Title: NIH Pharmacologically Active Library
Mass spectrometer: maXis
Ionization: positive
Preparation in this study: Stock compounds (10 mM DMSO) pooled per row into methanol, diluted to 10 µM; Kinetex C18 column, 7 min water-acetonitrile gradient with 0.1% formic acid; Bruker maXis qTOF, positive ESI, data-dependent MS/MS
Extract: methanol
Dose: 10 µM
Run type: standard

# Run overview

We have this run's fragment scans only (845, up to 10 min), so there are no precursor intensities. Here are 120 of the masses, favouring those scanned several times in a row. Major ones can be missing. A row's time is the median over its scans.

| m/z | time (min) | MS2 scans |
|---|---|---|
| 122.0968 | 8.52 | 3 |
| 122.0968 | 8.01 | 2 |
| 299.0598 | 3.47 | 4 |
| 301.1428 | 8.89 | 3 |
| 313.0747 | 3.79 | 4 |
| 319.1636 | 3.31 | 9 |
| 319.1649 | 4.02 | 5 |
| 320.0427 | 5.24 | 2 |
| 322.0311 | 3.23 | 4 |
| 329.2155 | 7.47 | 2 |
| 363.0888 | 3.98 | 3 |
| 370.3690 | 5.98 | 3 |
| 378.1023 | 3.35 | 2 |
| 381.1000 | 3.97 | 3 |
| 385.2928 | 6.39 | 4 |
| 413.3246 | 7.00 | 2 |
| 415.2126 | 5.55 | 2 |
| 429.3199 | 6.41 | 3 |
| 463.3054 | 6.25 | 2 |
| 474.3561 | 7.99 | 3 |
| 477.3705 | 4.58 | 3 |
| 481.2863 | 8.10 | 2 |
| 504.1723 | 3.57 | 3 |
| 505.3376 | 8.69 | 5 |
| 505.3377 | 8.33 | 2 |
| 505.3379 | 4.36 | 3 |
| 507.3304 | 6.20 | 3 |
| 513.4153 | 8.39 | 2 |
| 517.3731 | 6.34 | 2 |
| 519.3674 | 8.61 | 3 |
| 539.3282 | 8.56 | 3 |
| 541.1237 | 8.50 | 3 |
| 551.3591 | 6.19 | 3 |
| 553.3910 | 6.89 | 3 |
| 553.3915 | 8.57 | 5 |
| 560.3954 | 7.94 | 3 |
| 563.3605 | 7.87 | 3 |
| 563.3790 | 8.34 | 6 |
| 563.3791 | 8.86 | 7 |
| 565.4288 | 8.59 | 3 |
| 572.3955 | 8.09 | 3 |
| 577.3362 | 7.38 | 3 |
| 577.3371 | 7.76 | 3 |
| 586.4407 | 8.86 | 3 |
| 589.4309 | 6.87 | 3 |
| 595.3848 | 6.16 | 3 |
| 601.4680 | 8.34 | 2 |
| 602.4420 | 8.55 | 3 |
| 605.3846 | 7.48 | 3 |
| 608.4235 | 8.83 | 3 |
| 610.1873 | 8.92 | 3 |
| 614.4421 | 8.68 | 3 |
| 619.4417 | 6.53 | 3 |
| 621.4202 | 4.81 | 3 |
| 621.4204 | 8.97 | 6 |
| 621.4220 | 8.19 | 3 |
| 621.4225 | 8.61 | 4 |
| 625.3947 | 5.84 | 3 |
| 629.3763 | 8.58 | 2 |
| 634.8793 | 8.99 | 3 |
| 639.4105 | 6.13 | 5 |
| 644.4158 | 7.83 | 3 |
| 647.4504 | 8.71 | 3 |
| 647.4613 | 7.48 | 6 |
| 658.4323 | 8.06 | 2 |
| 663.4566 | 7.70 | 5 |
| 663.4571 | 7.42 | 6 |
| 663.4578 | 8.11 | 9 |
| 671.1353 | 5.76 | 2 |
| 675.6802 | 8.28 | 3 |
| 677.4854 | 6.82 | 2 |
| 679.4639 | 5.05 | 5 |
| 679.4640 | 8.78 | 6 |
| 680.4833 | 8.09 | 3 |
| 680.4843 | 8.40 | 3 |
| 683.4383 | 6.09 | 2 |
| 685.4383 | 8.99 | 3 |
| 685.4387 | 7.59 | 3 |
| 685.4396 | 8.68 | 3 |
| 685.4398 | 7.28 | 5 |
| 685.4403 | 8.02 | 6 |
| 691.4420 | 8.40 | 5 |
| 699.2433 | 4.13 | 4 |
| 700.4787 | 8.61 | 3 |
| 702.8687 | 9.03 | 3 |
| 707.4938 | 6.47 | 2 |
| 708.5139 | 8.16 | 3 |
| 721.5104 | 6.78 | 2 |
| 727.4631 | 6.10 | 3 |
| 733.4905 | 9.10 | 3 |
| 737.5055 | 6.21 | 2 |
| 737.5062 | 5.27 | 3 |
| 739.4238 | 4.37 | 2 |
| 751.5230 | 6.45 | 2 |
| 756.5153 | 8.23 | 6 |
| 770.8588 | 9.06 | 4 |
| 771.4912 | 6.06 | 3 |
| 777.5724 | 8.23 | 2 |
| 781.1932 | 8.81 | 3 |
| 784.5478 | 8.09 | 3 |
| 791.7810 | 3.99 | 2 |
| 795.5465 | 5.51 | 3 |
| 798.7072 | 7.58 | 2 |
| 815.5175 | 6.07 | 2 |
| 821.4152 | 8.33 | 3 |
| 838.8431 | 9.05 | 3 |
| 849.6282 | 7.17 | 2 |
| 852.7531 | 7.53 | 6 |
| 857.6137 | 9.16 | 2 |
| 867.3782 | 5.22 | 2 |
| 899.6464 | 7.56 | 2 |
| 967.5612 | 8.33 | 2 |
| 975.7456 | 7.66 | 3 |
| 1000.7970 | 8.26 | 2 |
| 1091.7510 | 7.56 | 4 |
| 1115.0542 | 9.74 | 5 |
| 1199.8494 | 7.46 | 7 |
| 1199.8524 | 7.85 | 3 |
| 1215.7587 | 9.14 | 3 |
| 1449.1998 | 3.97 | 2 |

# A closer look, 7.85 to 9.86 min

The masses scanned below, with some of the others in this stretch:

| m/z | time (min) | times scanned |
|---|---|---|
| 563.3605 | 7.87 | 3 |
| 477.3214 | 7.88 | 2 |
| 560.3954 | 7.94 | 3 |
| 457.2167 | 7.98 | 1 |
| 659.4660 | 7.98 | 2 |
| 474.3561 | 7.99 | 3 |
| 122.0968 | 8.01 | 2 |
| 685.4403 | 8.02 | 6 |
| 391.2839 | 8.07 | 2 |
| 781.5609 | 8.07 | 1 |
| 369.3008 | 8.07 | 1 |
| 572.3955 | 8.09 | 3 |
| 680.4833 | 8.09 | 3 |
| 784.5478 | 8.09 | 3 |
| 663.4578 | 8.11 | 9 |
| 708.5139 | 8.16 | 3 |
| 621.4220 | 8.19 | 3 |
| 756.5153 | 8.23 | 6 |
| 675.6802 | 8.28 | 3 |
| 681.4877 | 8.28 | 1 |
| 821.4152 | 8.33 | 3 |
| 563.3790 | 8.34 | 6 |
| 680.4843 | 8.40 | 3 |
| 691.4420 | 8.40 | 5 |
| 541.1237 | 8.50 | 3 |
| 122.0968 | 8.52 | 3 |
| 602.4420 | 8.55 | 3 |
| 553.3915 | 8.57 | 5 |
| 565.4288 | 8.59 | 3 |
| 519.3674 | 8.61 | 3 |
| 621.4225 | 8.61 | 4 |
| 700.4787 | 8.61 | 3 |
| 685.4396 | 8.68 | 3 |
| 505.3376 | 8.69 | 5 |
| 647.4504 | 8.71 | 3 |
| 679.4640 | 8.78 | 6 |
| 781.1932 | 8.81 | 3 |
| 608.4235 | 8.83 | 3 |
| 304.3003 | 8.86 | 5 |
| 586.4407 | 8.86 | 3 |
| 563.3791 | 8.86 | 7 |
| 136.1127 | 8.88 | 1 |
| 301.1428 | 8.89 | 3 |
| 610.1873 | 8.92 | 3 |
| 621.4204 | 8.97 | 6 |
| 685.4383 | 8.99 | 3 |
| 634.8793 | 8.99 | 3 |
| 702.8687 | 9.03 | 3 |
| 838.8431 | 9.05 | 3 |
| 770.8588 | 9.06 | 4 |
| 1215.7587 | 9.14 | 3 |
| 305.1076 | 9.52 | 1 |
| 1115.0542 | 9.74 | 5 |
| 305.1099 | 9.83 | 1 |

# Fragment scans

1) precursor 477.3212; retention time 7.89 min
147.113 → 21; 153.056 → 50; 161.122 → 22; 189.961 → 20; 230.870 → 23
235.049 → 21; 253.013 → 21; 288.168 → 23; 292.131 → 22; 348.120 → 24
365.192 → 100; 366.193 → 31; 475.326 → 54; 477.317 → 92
Ion formula probably C26H46NaO6+. A better scan would help confirm this.

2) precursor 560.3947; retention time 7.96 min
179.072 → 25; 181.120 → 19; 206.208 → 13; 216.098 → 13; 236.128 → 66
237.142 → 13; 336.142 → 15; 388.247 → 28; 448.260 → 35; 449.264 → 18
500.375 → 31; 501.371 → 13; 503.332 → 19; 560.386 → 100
Ion formula probably C31H55NNaO6+. A better scan would help confirm this.
Fragment ions: m/z 216.098 C11H15NNaO2+; m/z 336.142 C15H23NNaO6+; m/z 388.247 C21H35NNaO4+; m/z 448.260 C23H39NNaO6+; m/z 503.332 C28H48NaO6+ loss of C3H7N; m/z 560.386 precursor

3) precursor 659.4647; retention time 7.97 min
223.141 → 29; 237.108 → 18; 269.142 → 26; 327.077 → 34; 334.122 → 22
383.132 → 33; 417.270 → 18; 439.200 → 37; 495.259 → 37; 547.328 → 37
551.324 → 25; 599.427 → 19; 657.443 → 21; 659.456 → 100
Ion formula probably C36H64N2NaO7+. A better scan would help confirm this.
Fragment ions: m/z 547.328 C28H48N2NaO7+; m/z 599.427 C35H60NaO6+ loss of CH4N2O; m/z 659.456 precursor

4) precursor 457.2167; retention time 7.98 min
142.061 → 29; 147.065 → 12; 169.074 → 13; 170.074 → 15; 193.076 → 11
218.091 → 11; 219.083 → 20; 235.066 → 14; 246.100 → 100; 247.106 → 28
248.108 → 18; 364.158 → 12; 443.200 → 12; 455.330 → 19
Ion formula probably C29H25N6+. A better scan would help confirm this.

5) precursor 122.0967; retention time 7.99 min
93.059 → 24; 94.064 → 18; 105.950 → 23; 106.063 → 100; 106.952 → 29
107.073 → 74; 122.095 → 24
Ion C8H12N+, likely [M+H]+ of C8H11N; structure open.
Fragment ions: m/z 94.064 C6H8N+ loss of C2H4; m/z 106.063 C7H8N+ loss of CH4; m/z 122.095 precursor
Possible structures for C8H11N [M+H]+ (probability): 2,4,6-Trimethylpyridine, Cc1cc(C)nc(C)c1: 13%; N,N-Dimethylaniline, CN(C)c1ccccc1: 6%; something else: 81%

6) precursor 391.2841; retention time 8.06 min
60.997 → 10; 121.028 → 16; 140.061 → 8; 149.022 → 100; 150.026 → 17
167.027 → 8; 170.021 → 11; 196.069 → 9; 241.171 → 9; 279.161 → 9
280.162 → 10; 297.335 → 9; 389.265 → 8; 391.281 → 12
[M+H]+ of C24H38O4; a weak lead is Dioctyl Phthalate, CCCCCCCCOC(=O)c1ccccc1C(=O)OCCCCCCCC or something close to it. Likely class: Benzene and substituted derivatives.
Fragment ions: m/z 121.028 C7H5O2+; m/z 149.022 C8H5O3+; m/z 279.161 C16H23O4+; m/z 391.281 precursor

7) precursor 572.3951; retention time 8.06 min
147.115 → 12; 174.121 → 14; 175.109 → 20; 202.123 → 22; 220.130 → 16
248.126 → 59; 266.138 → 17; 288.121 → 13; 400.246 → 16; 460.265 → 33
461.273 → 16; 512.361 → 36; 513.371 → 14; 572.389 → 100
Ion formula probably C32H55NNaO6+.
Fragment ions: m/z 202.123 C13H16NO+; m/z 400.246 C22H35NNaO4+; m/z 460.265 C24H39NNaO6+; m/z 572.389 precursor

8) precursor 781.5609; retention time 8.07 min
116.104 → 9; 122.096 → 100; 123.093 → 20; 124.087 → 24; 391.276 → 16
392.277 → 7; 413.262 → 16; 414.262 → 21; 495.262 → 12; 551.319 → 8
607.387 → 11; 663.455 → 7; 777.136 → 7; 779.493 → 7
Ion formula probably C48H77O8+. Another ion of the same compound would help confirm this. Some main peaks are unassigned, so the spectrum may be mixed.

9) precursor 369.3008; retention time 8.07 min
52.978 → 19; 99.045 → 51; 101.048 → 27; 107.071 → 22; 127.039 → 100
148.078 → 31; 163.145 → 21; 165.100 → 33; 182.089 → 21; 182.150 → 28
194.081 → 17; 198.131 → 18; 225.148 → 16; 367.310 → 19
Ion formula probably C22H41O4+. Some main peaks are unassigned, so the spectrum may be mixed.

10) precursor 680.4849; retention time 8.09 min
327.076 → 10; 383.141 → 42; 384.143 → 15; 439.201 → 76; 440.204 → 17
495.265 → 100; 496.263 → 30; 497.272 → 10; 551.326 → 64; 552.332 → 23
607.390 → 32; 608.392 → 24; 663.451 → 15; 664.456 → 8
The ion is C42H67NO4P+. Likely class: Organic phosphoric acids and derivatives.
Fragment ions: m/z 383.141 C22H24O4P+; m/z 439.201 C26H32O4P+; m/z 495.265 C30H40O4P+; m/z 496.263 C29H39NO4P+; m/z 551.326 C34H48O4P+; m/z 607.390 C38H56O4P+ loss of C4H11N; m/z 663.451 C42H64O4P+ loss of NH3

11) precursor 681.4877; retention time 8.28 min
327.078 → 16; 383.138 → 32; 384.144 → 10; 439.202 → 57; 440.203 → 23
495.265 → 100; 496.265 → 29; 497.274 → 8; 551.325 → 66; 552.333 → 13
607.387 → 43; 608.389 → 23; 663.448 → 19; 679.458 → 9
Ion formula probably C42H67NO4P+. What was isolated is the M+1 isotope of that ion.

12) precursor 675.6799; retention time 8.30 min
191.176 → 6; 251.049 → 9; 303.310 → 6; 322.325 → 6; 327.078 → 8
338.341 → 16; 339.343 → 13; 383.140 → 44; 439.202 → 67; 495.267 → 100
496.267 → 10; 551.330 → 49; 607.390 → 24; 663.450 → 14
The ion is C44H87N2O2+. A better scan would help confirm this. Some main peaks are unassigned, so the spectrum may be mixed.

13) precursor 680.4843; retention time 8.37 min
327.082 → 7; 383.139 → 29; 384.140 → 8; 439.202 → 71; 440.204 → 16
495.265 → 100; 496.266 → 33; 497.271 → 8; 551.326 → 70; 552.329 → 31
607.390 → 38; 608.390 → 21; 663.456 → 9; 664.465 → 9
The ion is C42H67NO4P+. Likely class: Organic phosphoric acids and derivatives.
Fragment ions: m/z 383.139 C22H24O4P+; m/z 439.202 C26H32O4P+; m/z 495.265 C30H40O4P+; m/z 551.326 C34H48O4P+; m/z 607.390 C38H56O4P+ loss of C4H11N; m/z 608.390 C37H55NO4P+ loss of C5H12; m/z 663.456 C42H64O4P+ loss of NH3

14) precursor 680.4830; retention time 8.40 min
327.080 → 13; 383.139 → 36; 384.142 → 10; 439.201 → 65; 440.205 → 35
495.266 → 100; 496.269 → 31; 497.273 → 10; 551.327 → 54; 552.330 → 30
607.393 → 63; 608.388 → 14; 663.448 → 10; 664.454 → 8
Likely Tris(2,4-di-tert-butylphenyl)phosphate, CC(C)(C)c1ccc(OP(=O)(Oc2ccc(C(C)(C)C)cc2C(C)(C)C)Oc2ccc(C(C)(C)C)cc2C(C)(C)C)c(C(C)(C)C)c1 (C42H63O4P, [M+NH4]+). Likely class: Organic phosphoric acids and derivatives.
Fragment ions: m/z 383.139 C22H24O4P+; m/z 439.201 C26H32O4P+; m/z 495.266 C30H40O4P+; m/z 551.327 C34H48O4P+; m/z 607.393 C38H56O4P+ loss of C4H11N; m/z 608.388 C37H55NO4P+ loss of C5H12; m/z 663.448 C42H64O4P+ loss of NH3; m/z 664.454 C41H63NO4P+ loss of CH4
Possible structures for C42H63O4P [M+NH4]+ (probability): Tris(2,4-di-tert-butylphenyl)phosphate, CC(C)(C)c1ccc(OP(=O)(Oc2ccc(C(C)(C)C)cc2C(C)(C)C)Oc2ccc(C(C)(C)C)cc2C(C)(C)C)c(C(C)(C)C)c1: 83%; something else: 17%

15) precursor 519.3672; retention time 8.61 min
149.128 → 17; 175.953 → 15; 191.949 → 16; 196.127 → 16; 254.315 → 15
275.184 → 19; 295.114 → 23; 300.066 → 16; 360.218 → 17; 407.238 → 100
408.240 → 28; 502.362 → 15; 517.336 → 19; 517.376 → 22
Ion formula probably C29H52NaO6+. A better scan would help confirm this.

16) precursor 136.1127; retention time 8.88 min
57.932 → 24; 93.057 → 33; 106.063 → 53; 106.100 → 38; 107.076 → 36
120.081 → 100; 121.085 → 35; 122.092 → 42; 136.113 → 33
The ion is C9H14N+.
Fragment ions: m/z 106.063 C7H8N+ loss of C2H6; m/z 120.081 C8H10N+ loss of CH4; m/z 136.113 precursor

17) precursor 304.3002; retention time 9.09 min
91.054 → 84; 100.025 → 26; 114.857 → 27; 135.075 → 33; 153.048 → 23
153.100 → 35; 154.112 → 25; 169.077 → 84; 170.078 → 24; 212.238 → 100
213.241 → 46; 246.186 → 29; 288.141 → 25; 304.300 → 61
[M]+ of C21H38N; a weak lead is Benzododecinium, CCCCCCCCCCCC[N+](C)(C)Cc1ccccc1 or something close to it. Some main peaks are unassigned, so the spectrum may be mixed.

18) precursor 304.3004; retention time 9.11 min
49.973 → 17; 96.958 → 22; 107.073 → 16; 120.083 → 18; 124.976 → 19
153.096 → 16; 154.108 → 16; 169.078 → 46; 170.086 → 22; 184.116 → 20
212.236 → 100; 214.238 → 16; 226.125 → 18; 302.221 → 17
[M]+ of C21H38N; a weak lead is Benzododecinium, CCCCCCCCCCCC[N+](C)(C)Cc1ccccc1 or something close to it. Some main peaks are unassigned, so the spectrum may be mixed.

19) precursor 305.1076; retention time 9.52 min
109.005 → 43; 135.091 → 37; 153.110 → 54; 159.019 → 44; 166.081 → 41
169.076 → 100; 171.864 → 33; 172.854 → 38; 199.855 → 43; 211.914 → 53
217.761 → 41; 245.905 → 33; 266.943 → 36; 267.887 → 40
[M+H]+ of C12H21N2O3PS; best candidate, uncertain: diazinon, CCOP(=S)(OCC)Oc1cc(C)nc(C(C)C)n1. Some main peaks are unassigned, so the spectrum may be mixed.

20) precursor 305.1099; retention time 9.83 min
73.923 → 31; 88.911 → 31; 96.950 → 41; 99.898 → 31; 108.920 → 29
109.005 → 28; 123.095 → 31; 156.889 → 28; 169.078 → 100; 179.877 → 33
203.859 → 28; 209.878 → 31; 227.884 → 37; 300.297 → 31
[M+H]+ of C12H21N2O3PS; best candidate, uncertain: diazinon, CCOP(=S)(OCC)Oc1cc(C)nc(C(C)C)n1. Some main peaks are unassigned, so the spectrum may be mixed.

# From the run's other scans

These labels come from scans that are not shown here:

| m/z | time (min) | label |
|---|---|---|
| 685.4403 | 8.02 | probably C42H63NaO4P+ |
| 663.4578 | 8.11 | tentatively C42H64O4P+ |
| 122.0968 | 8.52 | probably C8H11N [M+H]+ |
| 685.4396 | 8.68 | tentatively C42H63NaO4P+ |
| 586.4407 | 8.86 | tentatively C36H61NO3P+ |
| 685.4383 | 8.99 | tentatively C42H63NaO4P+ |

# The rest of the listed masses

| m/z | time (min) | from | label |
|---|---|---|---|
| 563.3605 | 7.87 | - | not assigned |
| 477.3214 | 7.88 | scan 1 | tentatively C26H46NaO6+ |
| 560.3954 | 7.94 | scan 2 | tentatively C31H55NNaO6+ |
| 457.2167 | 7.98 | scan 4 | tentatively C29H25N6+ |
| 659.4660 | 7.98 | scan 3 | tentatively C36H64N2NaO7+ |
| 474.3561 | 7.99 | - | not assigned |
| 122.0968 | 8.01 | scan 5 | probably C8H11N [M+H]+ |
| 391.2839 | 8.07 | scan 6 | tentatively Dioctyl Phthalate or an isomer, C24H38O4 [M+H]+, usually a lab contaminant |
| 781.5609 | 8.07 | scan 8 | tentatively C48H77O8+ (the spectrum may be mixed) |
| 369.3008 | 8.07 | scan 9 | tentatively C22H41O4+ (the spectrum may be mixed) |
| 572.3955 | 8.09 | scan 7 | tentatively C32H55NNaO6+ |
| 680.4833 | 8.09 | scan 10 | C42H67NO4P+ |
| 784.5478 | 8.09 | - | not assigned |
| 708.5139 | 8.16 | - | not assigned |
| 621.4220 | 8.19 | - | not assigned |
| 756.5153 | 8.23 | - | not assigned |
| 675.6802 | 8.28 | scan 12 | probably C44H87N2O2+ (the spectrum may be mixed) |
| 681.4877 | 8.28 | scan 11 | perhaps an isotope peak of C42H67NO4P+ |
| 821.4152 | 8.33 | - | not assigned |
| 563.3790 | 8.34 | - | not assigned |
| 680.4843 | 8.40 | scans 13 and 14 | likely Tris(2,4-di-tert-butylphenyl)phosphate, C42H63O4P [M+NH4]+, usually a lab contaminant |
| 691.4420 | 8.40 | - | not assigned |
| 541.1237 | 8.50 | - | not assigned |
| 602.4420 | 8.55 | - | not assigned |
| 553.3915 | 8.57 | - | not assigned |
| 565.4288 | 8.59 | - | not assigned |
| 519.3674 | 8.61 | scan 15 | tentatively C29H52NaO6+ |
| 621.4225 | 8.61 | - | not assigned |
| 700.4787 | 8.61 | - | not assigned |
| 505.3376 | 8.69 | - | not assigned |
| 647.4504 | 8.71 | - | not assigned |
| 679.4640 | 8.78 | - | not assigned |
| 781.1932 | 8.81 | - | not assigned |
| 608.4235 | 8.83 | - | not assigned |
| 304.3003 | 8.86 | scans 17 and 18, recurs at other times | tentatively Benzododecinium or an isomer, C21H38N [M]+ (the spectrum may be mixed), usually a lab contaminant (perhaps background, or a peak's tail) |
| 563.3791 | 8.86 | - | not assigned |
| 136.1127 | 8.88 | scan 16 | C9H14N+ |
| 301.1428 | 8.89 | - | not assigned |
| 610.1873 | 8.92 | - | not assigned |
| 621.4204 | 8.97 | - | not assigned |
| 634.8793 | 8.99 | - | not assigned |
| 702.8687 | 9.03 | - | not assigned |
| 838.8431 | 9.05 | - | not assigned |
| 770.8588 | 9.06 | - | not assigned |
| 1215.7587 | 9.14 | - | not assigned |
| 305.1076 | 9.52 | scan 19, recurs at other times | tentatively diazinon, C12H21N2O3PS [M+H]+ (the spectrum may be mixed) (perhaps background, or a peak's tail) |
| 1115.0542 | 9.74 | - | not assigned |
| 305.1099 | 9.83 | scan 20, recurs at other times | tentatively diazinon, C12H21N2O3PS [M+H]+ (the spectrum may be mixed) (perhaps background, or a peak's tail) |